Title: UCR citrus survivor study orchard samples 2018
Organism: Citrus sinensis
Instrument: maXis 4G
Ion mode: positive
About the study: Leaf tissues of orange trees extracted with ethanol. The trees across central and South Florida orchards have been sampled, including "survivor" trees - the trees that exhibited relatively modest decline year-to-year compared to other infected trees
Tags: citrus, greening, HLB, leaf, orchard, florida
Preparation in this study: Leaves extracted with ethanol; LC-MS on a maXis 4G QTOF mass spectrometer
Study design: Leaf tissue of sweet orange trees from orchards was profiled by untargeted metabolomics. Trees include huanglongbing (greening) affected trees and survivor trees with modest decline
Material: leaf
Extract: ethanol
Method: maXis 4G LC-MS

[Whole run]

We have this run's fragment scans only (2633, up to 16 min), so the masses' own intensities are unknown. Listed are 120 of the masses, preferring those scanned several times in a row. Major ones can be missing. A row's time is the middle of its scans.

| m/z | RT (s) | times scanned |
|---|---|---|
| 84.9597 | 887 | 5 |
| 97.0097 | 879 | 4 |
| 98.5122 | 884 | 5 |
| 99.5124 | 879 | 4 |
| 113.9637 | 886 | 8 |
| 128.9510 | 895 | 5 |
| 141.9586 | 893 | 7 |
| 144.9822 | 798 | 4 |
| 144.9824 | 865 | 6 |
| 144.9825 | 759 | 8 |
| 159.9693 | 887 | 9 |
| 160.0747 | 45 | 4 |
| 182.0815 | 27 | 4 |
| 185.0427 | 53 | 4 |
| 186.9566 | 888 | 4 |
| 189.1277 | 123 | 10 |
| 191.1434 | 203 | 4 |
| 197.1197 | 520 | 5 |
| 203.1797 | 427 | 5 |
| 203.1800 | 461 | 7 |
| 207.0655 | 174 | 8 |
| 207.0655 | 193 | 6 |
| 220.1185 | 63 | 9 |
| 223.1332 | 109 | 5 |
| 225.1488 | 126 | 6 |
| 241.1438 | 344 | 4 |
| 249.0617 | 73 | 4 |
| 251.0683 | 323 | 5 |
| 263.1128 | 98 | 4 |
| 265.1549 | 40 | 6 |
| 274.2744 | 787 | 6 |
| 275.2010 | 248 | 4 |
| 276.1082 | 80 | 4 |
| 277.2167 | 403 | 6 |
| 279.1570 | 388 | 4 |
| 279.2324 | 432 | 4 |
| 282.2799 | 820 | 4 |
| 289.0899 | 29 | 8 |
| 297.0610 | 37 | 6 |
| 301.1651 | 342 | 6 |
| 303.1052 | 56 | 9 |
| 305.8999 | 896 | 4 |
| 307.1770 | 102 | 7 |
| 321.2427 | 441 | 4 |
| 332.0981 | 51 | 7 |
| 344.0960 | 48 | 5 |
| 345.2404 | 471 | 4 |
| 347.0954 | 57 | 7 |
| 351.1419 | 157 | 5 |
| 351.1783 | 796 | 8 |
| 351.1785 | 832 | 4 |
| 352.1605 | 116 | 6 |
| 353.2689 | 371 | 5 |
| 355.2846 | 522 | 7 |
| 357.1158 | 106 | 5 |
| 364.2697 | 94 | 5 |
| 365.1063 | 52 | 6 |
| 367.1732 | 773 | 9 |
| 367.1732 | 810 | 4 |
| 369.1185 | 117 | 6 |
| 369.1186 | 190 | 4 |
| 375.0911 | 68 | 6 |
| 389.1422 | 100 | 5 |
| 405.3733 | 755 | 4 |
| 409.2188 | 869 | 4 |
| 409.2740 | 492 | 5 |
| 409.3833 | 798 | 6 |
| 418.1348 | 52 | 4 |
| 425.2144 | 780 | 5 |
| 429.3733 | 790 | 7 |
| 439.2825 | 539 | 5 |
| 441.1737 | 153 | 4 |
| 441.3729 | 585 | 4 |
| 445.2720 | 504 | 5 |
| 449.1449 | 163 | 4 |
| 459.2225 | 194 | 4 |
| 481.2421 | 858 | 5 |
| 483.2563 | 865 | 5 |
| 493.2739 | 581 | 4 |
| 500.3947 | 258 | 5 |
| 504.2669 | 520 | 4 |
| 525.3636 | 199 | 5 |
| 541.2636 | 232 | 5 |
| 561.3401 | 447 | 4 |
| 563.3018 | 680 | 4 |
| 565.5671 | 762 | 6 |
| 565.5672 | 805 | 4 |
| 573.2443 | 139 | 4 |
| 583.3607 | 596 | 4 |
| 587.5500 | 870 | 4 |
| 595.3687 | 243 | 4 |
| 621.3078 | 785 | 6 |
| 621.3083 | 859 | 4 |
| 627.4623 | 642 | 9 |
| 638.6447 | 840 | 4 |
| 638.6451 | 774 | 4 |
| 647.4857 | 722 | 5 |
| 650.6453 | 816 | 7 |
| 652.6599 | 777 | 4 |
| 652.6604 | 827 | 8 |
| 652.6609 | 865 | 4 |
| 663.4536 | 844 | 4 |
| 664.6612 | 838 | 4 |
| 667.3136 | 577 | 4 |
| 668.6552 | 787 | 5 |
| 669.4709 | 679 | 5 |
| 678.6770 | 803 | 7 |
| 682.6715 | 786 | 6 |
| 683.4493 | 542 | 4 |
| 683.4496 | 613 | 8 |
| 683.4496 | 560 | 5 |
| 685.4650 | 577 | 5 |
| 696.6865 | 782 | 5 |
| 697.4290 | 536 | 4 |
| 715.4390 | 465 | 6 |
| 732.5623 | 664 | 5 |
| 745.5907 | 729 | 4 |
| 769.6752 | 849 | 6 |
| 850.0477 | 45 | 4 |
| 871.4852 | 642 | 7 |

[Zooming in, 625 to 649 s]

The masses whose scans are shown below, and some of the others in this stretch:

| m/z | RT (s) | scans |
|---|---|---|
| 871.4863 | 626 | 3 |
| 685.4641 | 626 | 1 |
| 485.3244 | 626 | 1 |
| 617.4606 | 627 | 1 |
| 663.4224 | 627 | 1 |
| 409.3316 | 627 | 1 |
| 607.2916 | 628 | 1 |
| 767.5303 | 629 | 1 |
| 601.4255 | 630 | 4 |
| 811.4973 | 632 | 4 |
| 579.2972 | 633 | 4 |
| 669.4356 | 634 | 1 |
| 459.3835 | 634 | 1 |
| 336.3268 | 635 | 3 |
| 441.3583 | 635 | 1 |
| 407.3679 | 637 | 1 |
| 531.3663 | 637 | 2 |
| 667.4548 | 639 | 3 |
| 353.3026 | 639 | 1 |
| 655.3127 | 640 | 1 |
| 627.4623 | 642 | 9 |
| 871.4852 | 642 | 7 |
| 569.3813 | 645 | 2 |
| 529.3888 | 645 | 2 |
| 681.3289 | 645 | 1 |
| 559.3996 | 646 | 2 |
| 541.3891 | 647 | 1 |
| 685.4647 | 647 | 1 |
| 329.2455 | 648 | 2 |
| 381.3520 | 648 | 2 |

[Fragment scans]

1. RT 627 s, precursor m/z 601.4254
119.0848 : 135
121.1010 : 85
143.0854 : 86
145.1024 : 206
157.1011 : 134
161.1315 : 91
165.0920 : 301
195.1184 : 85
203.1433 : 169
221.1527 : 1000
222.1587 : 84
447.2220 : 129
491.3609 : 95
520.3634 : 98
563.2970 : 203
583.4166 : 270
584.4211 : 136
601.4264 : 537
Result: Ion formula C40H57O4+; adduct and structure open. This scan alone may not settle the call.

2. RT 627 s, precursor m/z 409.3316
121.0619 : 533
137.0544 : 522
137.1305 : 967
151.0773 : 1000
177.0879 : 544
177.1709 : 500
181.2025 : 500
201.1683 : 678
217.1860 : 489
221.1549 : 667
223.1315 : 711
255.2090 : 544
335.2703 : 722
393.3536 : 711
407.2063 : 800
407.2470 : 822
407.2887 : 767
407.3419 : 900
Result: Ion formula probably C25H45O4+. This scan alone may not settle the call. Some main peaks are unassigned, so the spectrum may be mixed.

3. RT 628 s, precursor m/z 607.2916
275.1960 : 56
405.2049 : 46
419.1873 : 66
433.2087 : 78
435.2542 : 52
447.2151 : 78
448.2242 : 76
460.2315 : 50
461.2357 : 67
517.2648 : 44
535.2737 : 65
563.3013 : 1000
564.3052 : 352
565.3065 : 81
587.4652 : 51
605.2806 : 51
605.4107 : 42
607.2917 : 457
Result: Ion formula probably C36H39N4O5+. Confidence 0.51.
Peak assignments:
  275.1960: C13H27N2O4+
  448.2242: C26H30N3O4+
  563.3013: C35H39N4O3+ loss of CO2
  607.2917: C36H39N4O5+ precursor

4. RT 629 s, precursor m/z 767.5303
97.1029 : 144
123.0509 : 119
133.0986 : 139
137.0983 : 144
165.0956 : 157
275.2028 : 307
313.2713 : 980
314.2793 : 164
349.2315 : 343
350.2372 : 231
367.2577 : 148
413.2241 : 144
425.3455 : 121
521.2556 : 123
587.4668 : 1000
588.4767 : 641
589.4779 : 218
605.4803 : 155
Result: Precursor loses C6H12O6 to 587.4668.

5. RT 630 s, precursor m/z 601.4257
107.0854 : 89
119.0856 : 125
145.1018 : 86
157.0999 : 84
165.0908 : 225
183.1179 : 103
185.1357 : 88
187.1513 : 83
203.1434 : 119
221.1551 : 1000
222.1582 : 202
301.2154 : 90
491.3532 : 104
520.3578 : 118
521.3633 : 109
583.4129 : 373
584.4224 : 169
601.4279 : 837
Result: Ion formula C40H57O4+; adduct and structure open. Confidence 0.97. Likely class: Prenol lipids.
Peak assignments:
  107.0854: C8H11+
  119.0856: C9H11+
  145.1018: C11H13+
  165.0908: C10H13O2+
  183.1179: C14H15+
  203.1434: C14H19O+
  301.2154: C20H29O2+
  491.3532: C33H47O3+
  521.3633: C34H49O4+ loss of C6H8
  583.4129: C40H55O3+ loss of H2O
  584.4224: C40H56O3+•
  601.4279: C40H57O4+ precursor

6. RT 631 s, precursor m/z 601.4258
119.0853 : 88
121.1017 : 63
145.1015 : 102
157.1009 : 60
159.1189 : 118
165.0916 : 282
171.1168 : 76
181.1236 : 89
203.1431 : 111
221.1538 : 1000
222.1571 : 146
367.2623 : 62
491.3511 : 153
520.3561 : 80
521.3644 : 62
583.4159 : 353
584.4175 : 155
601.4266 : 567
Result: Ion formula C40H57O4+; adduct and structure open. Confidence 0.97. Likely class: Prenol lipids.
Peak assignments:
  119.0853: C9H11+
  121.1017: C9H13+
  145.1015: C11H13+
  157.1009: C12H13+
  165.0916: C10H13O2+
  171.1168: C13H15+
  203.1431: C14H19O+
  221.1538: C14H21O2+
  367.2623: C25H35O2+
  491.3511: C33H47O3+
  521.3644: C34H49O4+ loss of C6H8
  583.4159: C40H55O3+ loss of H2O
  601.4266: C40H57O4+ precursor

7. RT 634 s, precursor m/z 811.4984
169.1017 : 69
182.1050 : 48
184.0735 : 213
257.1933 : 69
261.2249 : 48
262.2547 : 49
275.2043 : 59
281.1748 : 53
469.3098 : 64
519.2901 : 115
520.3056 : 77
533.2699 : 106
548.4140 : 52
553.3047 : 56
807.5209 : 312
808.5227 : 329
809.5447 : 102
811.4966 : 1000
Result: By mass alone: 169.1017 C13H13+.

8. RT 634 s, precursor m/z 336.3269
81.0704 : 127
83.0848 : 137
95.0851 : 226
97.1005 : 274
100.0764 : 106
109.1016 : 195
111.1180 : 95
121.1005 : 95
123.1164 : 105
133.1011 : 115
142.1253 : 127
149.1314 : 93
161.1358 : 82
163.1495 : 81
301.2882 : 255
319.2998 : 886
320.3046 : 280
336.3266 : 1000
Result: Probably FA 22:2 amide, C22H41NO, as [M+H]+. Confidence 0.75.
Peak assignments:
  81.0704: C6H9+
  83.0848: C6H11+
  95.0851: C7H11+
  97.1005: C7H13+
  100.0764: C5H10NO+
  109.1016: C8H13+
  121.1005: C9H13+
  123.1164: C9H15+
  133.1011: C10H13+
  301.2882: C22H37+ loss of H2O + NH3
  319.2998: C22H39O+ loss of NH3
  336.3266: C22H42NO+ precursor

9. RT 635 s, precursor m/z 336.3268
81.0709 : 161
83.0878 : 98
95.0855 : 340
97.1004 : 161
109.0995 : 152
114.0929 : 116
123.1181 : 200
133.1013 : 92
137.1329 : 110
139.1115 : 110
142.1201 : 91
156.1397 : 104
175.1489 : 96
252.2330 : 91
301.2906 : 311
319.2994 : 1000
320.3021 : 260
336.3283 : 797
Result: Ion formula C22H42NO+; adduct and structure open. Confidence 0.99.
Peak assignments:
  81.0709: C6H9+
  95.0855: C7H11+
  97.1004: C7H13+
  133.1013: C10H13+
  137.1329: C10H17+
  139.1115: C9H15O+
  175.1489: C13H19+
  252.2330: C16H30NO+ loss of C6H12
  319.2994: C22H39O+ loss of NH3
  336.3283: C22H42NO+ precursor

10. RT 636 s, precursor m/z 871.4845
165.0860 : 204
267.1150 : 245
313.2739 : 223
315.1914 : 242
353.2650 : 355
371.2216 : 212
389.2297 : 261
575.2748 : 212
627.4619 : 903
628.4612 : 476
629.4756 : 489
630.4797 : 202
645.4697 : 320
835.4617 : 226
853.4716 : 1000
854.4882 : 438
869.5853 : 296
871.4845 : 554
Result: Precursor loses H2O to 853.4716, 2 H2O to 835.4617.

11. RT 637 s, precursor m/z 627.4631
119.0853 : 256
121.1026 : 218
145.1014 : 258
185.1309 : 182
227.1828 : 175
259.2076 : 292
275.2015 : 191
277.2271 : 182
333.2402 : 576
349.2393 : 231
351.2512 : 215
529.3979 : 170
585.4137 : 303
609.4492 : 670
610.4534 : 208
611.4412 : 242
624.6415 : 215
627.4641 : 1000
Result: Ion formula probably C39H63O6+. This scan alone may not settle the call.

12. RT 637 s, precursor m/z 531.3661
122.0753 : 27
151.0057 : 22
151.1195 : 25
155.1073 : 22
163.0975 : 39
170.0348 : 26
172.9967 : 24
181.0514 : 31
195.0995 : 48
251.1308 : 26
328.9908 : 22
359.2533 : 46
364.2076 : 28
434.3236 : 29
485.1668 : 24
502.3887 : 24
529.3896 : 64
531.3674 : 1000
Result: Ion formula probably C30H52NaO6+. This scan alone may not settle the call.

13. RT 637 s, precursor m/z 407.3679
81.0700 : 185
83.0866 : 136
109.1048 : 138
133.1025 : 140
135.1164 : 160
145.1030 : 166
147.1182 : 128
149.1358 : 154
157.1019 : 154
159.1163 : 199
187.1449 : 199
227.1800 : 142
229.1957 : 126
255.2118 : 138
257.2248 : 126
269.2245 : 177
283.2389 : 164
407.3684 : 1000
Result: Ion formula probably C30H47+. Another ion of the same compound would help confirm this.

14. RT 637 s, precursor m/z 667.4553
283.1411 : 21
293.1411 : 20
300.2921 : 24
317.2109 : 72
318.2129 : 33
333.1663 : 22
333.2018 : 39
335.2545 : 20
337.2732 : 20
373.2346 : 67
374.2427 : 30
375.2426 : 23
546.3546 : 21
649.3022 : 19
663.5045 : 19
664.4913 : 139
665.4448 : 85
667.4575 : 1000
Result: Ion formula probably C39H64NaO7+. This scan alone may not settle the call.

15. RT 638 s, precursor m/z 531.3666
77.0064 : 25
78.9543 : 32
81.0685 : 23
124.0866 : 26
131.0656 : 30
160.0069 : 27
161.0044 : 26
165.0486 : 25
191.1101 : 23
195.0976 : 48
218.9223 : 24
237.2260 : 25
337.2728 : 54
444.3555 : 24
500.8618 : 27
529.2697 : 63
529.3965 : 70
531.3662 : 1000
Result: Ion formula probably C30H52NaO6+. This scan alone may not settle the call.

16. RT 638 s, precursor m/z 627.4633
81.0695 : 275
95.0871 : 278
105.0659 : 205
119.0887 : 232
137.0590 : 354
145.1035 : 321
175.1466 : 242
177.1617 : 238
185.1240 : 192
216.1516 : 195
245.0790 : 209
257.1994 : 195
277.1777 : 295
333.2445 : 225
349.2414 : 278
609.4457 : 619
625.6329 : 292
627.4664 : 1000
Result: By mass alone: 105.0659 C3H9N2O2+, 81.0695 C6H9+.

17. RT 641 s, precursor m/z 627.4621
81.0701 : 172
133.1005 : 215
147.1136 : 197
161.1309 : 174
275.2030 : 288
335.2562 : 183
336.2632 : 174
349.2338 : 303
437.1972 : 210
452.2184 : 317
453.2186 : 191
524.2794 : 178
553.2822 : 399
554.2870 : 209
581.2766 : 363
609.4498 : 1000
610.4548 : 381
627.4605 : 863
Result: Ion formula probably C39H63O6+.

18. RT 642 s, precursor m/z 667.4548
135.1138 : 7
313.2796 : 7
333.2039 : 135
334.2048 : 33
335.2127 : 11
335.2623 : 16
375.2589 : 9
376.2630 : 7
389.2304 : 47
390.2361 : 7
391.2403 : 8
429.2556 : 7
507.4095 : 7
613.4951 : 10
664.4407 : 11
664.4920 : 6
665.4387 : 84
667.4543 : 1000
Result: Ion formula probably C39H64NaO7+. This scan alone may not settle the call. Confidence 0.79.
Peak assignments:
  333.2039: C18H30NaO4+
  389.2304: C21H34NaO5+
  667.4543: C39H64NaO7+ precursor

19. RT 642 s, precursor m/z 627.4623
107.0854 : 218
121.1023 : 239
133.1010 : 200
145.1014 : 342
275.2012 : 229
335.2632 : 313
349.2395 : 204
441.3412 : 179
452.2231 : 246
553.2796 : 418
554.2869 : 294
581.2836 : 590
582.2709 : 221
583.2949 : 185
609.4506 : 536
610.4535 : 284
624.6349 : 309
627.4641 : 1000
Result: Ion formula probably C39H63O6+.

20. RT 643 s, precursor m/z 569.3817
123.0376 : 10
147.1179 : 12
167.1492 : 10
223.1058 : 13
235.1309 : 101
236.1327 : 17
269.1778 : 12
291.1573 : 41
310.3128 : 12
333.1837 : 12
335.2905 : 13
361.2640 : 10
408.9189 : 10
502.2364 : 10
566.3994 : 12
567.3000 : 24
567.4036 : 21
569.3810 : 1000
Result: Ion formula probably C33H54NaO6+. Another ion of the same compound would help confirm this.

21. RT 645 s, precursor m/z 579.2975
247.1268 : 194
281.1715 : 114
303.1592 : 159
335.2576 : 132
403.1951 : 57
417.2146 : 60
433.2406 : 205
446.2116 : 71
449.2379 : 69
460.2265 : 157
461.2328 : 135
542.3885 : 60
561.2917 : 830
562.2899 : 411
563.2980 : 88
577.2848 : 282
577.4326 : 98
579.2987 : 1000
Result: Ion formula probably C35H39N4O4+. This scan alone may not settle the call.

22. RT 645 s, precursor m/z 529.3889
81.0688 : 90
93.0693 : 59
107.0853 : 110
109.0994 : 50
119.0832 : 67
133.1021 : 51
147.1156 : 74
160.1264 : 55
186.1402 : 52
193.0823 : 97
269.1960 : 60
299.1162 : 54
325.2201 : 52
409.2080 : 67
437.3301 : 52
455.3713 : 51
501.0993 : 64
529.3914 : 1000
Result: Ion formula probably C33H53O5+.

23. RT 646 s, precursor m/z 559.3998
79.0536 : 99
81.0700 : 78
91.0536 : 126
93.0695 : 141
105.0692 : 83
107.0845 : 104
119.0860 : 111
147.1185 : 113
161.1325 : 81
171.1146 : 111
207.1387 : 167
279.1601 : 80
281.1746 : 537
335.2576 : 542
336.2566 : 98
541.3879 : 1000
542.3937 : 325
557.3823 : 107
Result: Ion formula probably C34H55O6+. Confidence 0.77.
Peak assignments:
  79.0536: C6H7+
  81.0700: C6H9+
  91.0536: C7H7+
  93.0695: C7H9+
  105.0692: C8H9+
  119.0860: C9H11+
  161.1325: C12H17+
  207.1387: C13H19O2+
  279.1601: C16H23O4+
  281.1746: C16H25O4+
  335.2576: C21H35O3+
  541.3879: C34H53O5+ loss of H2O

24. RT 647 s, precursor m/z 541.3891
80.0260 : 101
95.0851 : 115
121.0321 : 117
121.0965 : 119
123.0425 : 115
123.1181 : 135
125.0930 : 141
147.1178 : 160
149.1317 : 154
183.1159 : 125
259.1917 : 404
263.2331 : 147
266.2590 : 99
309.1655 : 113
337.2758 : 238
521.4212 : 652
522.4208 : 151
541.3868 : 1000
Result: Ion formula probably C34H53O5+. This scan alone may not settle the call.

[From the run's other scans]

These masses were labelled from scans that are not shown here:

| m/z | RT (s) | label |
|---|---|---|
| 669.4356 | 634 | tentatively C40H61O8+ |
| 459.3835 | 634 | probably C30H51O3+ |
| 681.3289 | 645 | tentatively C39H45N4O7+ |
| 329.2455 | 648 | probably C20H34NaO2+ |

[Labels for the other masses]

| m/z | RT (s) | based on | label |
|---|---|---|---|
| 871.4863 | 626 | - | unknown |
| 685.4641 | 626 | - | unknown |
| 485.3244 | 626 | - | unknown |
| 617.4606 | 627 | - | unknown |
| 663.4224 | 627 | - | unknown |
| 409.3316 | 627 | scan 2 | tentatively C25H45O4+ (the spectrum may be mixed) |
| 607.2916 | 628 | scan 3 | tentatively C36H39N4O5+ |
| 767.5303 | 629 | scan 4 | unknown |
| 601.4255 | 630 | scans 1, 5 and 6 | probably C40H57O4+ |
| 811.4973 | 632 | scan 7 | unknown |
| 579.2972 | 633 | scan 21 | tentatively C35H39N4O4+ |
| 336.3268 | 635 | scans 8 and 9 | likely FA 22:2 amide, C22H41NO [M+H]+, usually a lab contaminant |
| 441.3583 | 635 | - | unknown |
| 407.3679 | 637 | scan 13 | tentatively C30H47+ |
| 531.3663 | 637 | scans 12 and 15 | tentatively C30H52NaO6+ |
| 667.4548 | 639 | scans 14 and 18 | tentatively C39H64NaO7+ |
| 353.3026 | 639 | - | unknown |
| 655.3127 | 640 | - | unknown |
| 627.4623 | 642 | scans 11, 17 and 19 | tentatively C39H63O6+ |
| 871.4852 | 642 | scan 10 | unknown |
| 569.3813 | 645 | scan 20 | tentatively C33H54NaO6+ |
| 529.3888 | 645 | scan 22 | tentatively C33H53O5+ |
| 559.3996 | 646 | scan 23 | tentatively C34H55O6+ |
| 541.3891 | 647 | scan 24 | tentatively C34H53O5+ |
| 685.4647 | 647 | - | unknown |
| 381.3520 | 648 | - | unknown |